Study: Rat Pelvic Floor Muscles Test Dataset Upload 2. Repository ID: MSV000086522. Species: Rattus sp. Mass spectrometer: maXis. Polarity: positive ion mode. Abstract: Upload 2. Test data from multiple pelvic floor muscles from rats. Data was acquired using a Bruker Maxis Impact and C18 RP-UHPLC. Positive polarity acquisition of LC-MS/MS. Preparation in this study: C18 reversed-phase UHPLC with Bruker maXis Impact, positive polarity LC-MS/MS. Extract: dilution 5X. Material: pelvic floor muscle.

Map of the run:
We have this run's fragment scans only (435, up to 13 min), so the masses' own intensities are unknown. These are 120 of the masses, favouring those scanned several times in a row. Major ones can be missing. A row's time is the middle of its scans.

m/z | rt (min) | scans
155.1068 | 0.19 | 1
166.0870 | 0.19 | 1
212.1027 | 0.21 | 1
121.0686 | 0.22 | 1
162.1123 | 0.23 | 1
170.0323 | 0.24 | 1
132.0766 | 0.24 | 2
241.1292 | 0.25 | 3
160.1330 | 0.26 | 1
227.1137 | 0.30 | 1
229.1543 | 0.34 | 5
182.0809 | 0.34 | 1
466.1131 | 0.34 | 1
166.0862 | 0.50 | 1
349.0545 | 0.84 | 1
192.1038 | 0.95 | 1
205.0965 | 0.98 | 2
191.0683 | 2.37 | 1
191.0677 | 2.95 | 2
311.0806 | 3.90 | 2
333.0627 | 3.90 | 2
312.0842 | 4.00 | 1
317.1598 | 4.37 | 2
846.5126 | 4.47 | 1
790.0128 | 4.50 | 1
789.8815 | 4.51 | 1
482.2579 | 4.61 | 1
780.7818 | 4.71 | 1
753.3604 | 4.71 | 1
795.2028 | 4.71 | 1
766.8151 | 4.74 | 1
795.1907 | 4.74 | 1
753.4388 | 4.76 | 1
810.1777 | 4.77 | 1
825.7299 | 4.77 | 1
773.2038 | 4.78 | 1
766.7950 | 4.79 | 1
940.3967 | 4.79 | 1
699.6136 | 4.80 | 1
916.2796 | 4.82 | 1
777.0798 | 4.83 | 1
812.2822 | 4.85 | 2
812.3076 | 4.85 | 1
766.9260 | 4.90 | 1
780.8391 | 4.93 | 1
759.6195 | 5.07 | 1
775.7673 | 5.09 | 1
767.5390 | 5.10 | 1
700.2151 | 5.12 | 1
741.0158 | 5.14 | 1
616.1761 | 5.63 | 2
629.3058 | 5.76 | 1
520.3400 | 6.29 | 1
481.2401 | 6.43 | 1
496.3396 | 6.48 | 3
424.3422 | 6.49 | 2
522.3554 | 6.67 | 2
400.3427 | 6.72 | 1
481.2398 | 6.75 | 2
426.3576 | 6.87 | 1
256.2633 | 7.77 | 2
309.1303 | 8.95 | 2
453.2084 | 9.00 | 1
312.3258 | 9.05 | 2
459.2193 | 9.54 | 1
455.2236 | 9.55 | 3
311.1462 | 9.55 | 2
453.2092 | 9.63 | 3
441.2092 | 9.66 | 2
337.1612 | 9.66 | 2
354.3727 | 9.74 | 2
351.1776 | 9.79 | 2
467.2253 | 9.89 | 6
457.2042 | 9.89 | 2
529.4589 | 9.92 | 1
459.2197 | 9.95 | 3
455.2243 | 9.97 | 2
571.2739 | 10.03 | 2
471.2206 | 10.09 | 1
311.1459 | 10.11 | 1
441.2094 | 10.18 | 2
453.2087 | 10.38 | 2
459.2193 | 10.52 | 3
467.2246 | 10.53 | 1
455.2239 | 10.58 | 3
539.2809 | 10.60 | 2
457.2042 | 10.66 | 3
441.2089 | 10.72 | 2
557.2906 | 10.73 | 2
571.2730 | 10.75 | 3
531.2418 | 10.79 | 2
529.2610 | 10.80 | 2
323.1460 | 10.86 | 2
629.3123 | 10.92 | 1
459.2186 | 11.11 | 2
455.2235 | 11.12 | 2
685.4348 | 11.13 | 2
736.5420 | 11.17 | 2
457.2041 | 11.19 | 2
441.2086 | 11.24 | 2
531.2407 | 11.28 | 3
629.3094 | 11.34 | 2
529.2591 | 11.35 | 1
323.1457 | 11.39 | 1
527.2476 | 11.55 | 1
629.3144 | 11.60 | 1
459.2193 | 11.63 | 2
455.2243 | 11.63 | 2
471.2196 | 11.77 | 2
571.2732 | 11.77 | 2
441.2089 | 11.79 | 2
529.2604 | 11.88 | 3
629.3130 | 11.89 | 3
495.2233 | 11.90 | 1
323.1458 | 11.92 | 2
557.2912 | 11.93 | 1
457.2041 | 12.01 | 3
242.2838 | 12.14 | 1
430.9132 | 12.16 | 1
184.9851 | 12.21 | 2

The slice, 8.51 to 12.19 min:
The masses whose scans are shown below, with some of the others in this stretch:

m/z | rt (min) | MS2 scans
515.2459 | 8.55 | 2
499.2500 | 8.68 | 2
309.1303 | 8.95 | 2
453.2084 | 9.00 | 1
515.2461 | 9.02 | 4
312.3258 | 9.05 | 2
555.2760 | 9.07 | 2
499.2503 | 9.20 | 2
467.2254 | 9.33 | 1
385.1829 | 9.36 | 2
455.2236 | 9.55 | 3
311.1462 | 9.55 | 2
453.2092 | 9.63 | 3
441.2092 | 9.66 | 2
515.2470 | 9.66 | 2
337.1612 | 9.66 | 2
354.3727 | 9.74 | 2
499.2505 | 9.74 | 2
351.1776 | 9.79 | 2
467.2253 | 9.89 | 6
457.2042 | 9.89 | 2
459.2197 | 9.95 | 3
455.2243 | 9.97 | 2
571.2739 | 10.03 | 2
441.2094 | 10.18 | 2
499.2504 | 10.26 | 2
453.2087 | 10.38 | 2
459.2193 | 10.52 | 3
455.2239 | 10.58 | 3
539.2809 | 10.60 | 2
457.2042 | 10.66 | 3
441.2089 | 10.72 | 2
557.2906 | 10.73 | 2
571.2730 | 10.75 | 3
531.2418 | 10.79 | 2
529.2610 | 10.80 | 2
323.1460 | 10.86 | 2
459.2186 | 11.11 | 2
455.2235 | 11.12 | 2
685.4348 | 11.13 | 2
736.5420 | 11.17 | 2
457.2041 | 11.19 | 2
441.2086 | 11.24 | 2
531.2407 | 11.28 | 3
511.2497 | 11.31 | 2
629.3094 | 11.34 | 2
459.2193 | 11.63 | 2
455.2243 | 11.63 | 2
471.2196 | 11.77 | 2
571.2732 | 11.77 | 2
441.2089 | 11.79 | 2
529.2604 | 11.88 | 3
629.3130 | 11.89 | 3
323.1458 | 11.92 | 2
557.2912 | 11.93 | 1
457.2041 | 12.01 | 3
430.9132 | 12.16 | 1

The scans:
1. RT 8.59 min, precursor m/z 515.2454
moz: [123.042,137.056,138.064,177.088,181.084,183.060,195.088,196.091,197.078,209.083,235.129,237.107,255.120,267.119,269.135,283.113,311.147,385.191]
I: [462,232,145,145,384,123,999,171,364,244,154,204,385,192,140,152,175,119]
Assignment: Tentative composition C21H35N6O9+. The call may need more than this one scan. (p = 0.63).
Assigned peaks: m/z 235.129 C9H19N2O5+; m/z 269.135 C9H21N2O7+; m/z 283.113 C9H19N2O8+; m/z 311.147 C12H19N6O4+

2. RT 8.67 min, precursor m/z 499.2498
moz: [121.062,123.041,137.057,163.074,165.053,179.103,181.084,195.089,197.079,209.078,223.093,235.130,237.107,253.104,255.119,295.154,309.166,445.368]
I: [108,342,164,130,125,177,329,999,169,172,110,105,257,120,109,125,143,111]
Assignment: Tentative composition C23H40NaO10+. (p = 0.52).
Assigned peaks: m/z 165.053 C7H10NaO3+; m/z 235.130 C12H20NaO3+; m/z 253.104 C11H18NaO5+; m/z 309.166 C15H26NaO5+ loss of C8H14O5

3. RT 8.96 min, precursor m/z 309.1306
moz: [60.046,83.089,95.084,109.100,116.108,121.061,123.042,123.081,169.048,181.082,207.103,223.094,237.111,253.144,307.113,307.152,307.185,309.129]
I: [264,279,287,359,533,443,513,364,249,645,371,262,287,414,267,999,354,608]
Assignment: Low-mass fragments fit 123.081 C8H11O+.

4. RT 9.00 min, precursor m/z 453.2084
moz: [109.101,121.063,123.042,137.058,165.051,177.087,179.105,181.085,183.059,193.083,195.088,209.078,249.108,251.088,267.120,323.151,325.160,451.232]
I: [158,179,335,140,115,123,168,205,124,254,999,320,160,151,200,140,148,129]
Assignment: Low-mass fragments fit 109.101 C8H13+.

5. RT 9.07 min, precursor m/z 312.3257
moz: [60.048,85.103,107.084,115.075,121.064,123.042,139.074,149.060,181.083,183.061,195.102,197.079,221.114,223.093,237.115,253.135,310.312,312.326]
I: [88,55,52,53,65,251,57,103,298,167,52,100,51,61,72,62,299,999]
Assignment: Tentative composition C20H42NO+. The call may need more than this one scan.

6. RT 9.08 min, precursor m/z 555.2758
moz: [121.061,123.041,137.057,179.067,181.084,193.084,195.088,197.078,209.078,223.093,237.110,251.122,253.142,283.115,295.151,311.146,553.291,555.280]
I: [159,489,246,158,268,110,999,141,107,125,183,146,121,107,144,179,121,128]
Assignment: No annotation.

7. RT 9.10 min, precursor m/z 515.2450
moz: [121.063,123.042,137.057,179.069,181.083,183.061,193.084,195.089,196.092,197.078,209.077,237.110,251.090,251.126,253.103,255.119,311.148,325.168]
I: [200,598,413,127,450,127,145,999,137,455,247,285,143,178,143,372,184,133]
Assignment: Tentative composition C21H35N6O9+. The call may need more than this one scan. (p = 0.78).
Assigned peaks: m/z 251.090 C11H13N3O4+•; m/z 253.103 C8H17N2O7+; m/z 311.148 C16H23O6+

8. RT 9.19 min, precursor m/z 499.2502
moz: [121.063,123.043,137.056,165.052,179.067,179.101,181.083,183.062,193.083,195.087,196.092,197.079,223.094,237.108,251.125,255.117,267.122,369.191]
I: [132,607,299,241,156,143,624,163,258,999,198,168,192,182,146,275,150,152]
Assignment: Tentative composition C23H40NaO10+. (p = 0.52).
Assigned peaks: m/z 165.052 C7H10NaO3+; m/z 251.125 C12H20NaO4+; m/z 369.191 C19H29O7+

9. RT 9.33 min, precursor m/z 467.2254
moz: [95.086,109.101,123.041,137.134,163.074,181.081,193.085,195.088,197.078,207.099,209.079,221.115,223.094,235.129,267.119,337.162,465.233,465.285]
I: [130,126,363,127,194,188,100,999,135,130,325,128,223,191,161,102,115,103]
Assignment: Low-mass fragments fit 109.101 C8H13+.

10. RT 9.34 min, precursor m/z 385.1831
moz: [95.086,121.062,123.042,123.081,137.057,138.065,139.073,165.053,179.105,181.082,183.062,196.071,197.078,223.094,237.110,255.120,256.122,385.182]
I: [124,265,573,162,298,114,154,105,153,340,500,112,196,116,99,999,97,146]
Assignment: Tentative composition C17H30NaO8+. (p = 0.60).
Assigned peaks: m/z 95.086 C7H11+; m/z 123.081 C8H11O+; m/z 139.073 C6H12NaO2+; m/z 165.053 C7H10NaO3+; m/z 179.105 C9H16NaO2+; m/z 385.182 C17H30NaO8+ (precursor)

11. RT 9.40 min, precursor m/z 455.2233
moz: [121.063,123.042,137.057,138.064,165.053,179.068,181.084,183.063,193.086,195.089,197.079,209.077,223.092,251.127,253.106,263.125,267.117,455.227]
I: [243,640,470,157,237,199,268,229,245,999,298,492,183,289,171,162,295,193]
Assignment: C21H36NaO9+; most likely C21H36O9 as [M+Na]+. No structure assigned. (p = 0.79).
Assigned peaks: m/z 165.053 C7H10NaO3+; m/z 263.125 C13H20NaO4+ loss of C8H16O5; m/z 455.227 C21H36NaO9+ (precursor)

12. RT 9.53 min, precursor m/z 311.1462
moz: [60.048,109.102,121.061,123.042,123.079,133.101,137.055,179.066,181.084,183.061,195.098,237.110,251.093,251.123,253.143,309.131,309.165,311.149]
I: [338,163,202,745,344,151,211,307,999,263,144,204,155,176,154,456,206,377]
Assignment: Tentative composition C14H24NaO6+. The call may need more than this one scan. (p = 0.72).
Assigned peaks: m/z 109.102 C8H13+; m/z 133.101 C10H13+; m/z 253.143 C14H21O4+; m/z 311.149 C14H24NaO6+ (precursor)

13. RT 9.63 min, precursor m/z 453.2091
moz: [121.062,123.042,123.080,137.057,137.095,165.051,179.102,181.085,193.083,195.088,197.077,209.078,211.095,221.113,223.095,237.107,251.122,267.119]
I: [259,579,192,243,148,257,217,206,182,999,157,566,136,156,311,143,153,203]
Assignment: Not annotated.

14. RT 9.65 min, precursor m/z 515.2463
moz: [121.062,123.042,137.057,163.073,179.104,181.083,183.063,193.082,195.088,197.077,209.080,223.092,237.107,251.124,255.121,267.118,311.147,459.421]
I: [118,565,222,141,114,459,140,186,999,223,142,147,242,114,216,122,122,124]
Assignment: Tentative composition C21H35N6O9+. The call may need more than this one scan. (p = 0.67).
Assigned peaks: m/z 163.073 C6H7N6+; m/z 179.104 C7H11N6+; m/z 311.147 C12H19N6O4+

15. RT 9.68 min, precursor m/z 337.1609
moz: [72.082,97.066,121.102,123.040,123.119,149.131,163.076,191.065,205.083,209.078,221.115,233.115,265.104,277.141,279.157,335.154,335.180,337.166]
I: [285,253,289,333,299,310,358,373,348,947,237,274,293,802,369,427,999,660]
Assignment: Precursor loses C2H4O2 to 277.141. Low-mass fragments fit 121.102 C9H13+.

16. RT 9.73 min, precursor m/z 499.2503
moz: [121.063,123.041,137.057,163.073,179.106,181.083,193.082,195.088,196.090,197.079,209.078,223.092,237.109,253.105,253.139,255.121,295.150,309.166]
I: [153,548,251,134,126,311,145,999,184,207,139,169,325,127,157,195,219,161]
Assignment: Tentative composition C23H40NaO10+. (p = 0.52).
Assigned peaks: m/z 163.073 C8H12NaO2+; m/z 253.105 C11H18NaO5+

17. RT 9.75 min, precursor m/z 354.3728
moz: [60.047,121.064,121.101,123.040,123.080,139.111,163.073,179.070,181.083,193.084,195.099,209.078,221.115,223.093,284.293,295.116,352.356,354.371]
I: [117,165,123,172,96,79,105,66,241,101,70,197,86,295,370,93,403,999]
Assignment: Ion formula C23H48NO+; adduct and structure open. This scan alone may not settle the call.

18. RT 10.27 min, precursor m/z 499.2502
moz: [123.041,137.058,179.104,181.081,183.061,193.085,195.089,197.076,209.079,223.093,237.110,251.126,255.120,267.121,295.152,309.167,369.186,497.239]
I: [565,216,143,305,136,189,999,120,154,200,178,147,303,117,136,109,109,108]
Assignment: Tentative composition C23H40NaO10+. (p = 0.52).
Assigned peaks: m/z 179.104 C9H16NaO2+; m/z 251.126 C12H20NaO4+; m/z 309.167 C15H26NaO5+ loss of C8H14O5

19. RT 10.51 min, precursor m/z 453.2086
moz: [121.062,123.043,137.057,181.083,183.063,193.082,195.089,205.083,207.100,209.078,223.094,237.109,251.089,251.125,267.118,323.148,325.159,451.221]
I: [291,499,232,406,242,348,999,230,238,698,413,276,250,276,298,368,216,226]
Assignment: Unassigned.

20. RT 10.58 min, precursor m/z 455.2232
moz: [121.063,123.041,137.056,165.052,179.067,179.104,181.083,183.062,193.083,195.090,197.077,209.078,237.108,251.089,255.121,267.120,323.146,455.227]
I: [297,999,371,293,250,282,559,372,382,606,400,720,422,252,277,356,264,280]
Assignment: C21H36NaO9+; most likely C21H36O9 as [M+Na]+. No structure assigned. (p = 0.82).
Assigned peaks: m/z 165.052 C7H10NaO3+; m/z 179.104 C9H16NaO2+; m/z 251.089 C11H16NaO5+; m/z 323.146 C15H24NaO6+ loss of C6H12O3; m/z 455.227 C21H36NaO9+ (precursor)

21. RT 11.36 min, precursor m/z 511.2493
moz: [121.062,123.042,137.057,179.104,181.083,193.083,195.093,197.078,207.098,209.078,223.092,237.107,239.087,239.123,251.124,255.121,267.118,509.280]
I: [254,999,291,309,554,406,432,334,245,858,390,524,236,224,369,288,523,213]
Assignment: Tentative composition C22H35N6O8+. The call may need more than this one scan. (p = 0.60).
Assigned peaks: m/z 179.104 C7H11N6+; m/z 207.098 C7H15N2O5+; m/z 239.087 C7H15N2O7+; m/z 251.124 C9H19N2O6+

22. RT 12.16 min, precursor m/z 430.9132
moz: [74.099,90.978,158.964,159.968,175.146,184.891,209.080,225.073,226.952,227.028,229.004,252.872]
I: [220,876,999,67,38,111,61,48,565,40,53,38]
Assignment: Likely salt cluster ion. (p = 0.84)

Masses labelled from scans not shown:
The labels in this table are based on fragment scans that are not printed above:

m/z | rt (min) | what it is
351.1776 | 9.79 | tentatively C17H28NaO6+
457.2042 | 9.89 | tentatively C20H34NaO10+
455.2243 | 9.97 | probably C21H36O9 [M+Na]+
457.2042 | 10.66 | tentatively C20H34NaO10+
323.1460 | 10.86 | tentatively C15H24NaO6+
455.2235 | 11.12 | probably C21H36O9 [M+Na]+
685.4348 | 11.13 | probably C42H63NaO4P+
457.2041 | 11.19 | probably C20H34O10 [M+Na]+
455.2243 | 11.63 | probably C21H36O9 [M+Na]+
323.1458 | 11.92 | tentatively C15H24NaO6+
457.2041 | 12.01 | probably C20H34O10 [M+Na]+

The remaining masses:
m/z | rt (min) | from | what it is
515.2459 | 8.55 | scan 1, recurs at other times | tentatively C21H35N6O9+ (perhaps background, or a peak's tail)
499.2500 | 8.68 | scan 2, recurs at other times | tentatively C23H40NaO10+ (perhaps background, or a peak's tail)
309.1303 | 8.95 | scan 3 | unlabelled
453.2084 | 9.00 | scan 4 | unlabelled
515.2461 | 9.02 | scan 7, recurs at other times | tentatively C21H35N6O9+ (perhaps background, or a peak's tail)
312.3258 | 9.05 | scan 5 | tentatively C20H42NO+
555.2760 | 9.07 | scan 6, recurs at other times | unlabelled (perhaps background, or a peak's tail)
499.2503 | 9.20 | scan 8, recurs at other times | tentatively C23H40NaO10+ (perhaps background, or a peak's tail)
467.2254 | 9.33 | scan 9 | unlabelled
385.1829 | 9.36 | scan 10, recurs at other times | tentatively C17H30NaO8+ (perhaps background, or a peak's tail)
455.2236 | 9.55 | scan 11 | probably C21H36O9 [M+Na]+
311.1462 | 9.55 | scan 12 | tentatively C14H24NaO6+
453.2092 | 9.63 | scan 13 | unlabelled
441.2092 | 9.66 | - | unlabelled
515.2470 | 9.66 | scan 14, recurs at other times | tentatively C21H35N6O9+ (perhaps background, or a peak's tail)
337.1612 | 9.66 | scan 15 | unlabelled
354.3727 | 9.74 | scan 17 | probably C23H48NO+
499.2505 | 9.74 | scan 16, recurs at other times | tentatively C23H40NaO10+ (perhaps background, or a peak's tail)
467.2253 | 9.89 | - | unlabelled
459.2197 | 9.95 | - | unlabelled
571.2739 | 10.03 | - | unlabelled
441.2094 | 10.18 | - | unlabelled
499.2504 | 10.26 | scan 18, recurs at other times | tentatively C23H40NaO10+ (perhaps background, or a peak's tail)
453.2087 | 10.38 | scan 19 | unlabelled
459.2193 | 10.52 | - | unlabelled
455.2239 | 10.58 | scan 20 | probably C21H36O9 [M+Na]+
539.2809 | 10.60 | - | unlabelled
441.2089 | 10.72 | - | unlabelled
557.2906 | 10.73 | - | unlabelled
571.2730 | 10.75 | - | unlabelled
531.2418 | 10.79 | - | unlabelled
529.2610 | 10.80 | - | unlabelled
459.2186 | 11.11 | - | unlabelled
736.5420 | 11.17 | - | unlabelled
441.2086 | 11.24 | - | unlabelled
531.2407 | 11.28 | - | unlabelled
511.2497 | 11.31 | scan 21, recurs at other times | tentatively C22H35N6O8+ (perhaps background, or a peak's tail)
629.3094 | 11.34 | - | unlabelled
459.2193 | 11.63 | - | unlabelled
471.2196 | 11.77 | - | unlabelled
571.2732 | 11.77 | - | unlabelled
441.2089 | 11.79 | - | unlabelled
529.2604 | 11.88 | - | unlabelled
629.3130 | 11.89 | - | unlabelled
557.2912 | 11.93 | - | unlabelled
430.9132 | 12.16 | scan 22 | probably a salt cluster ion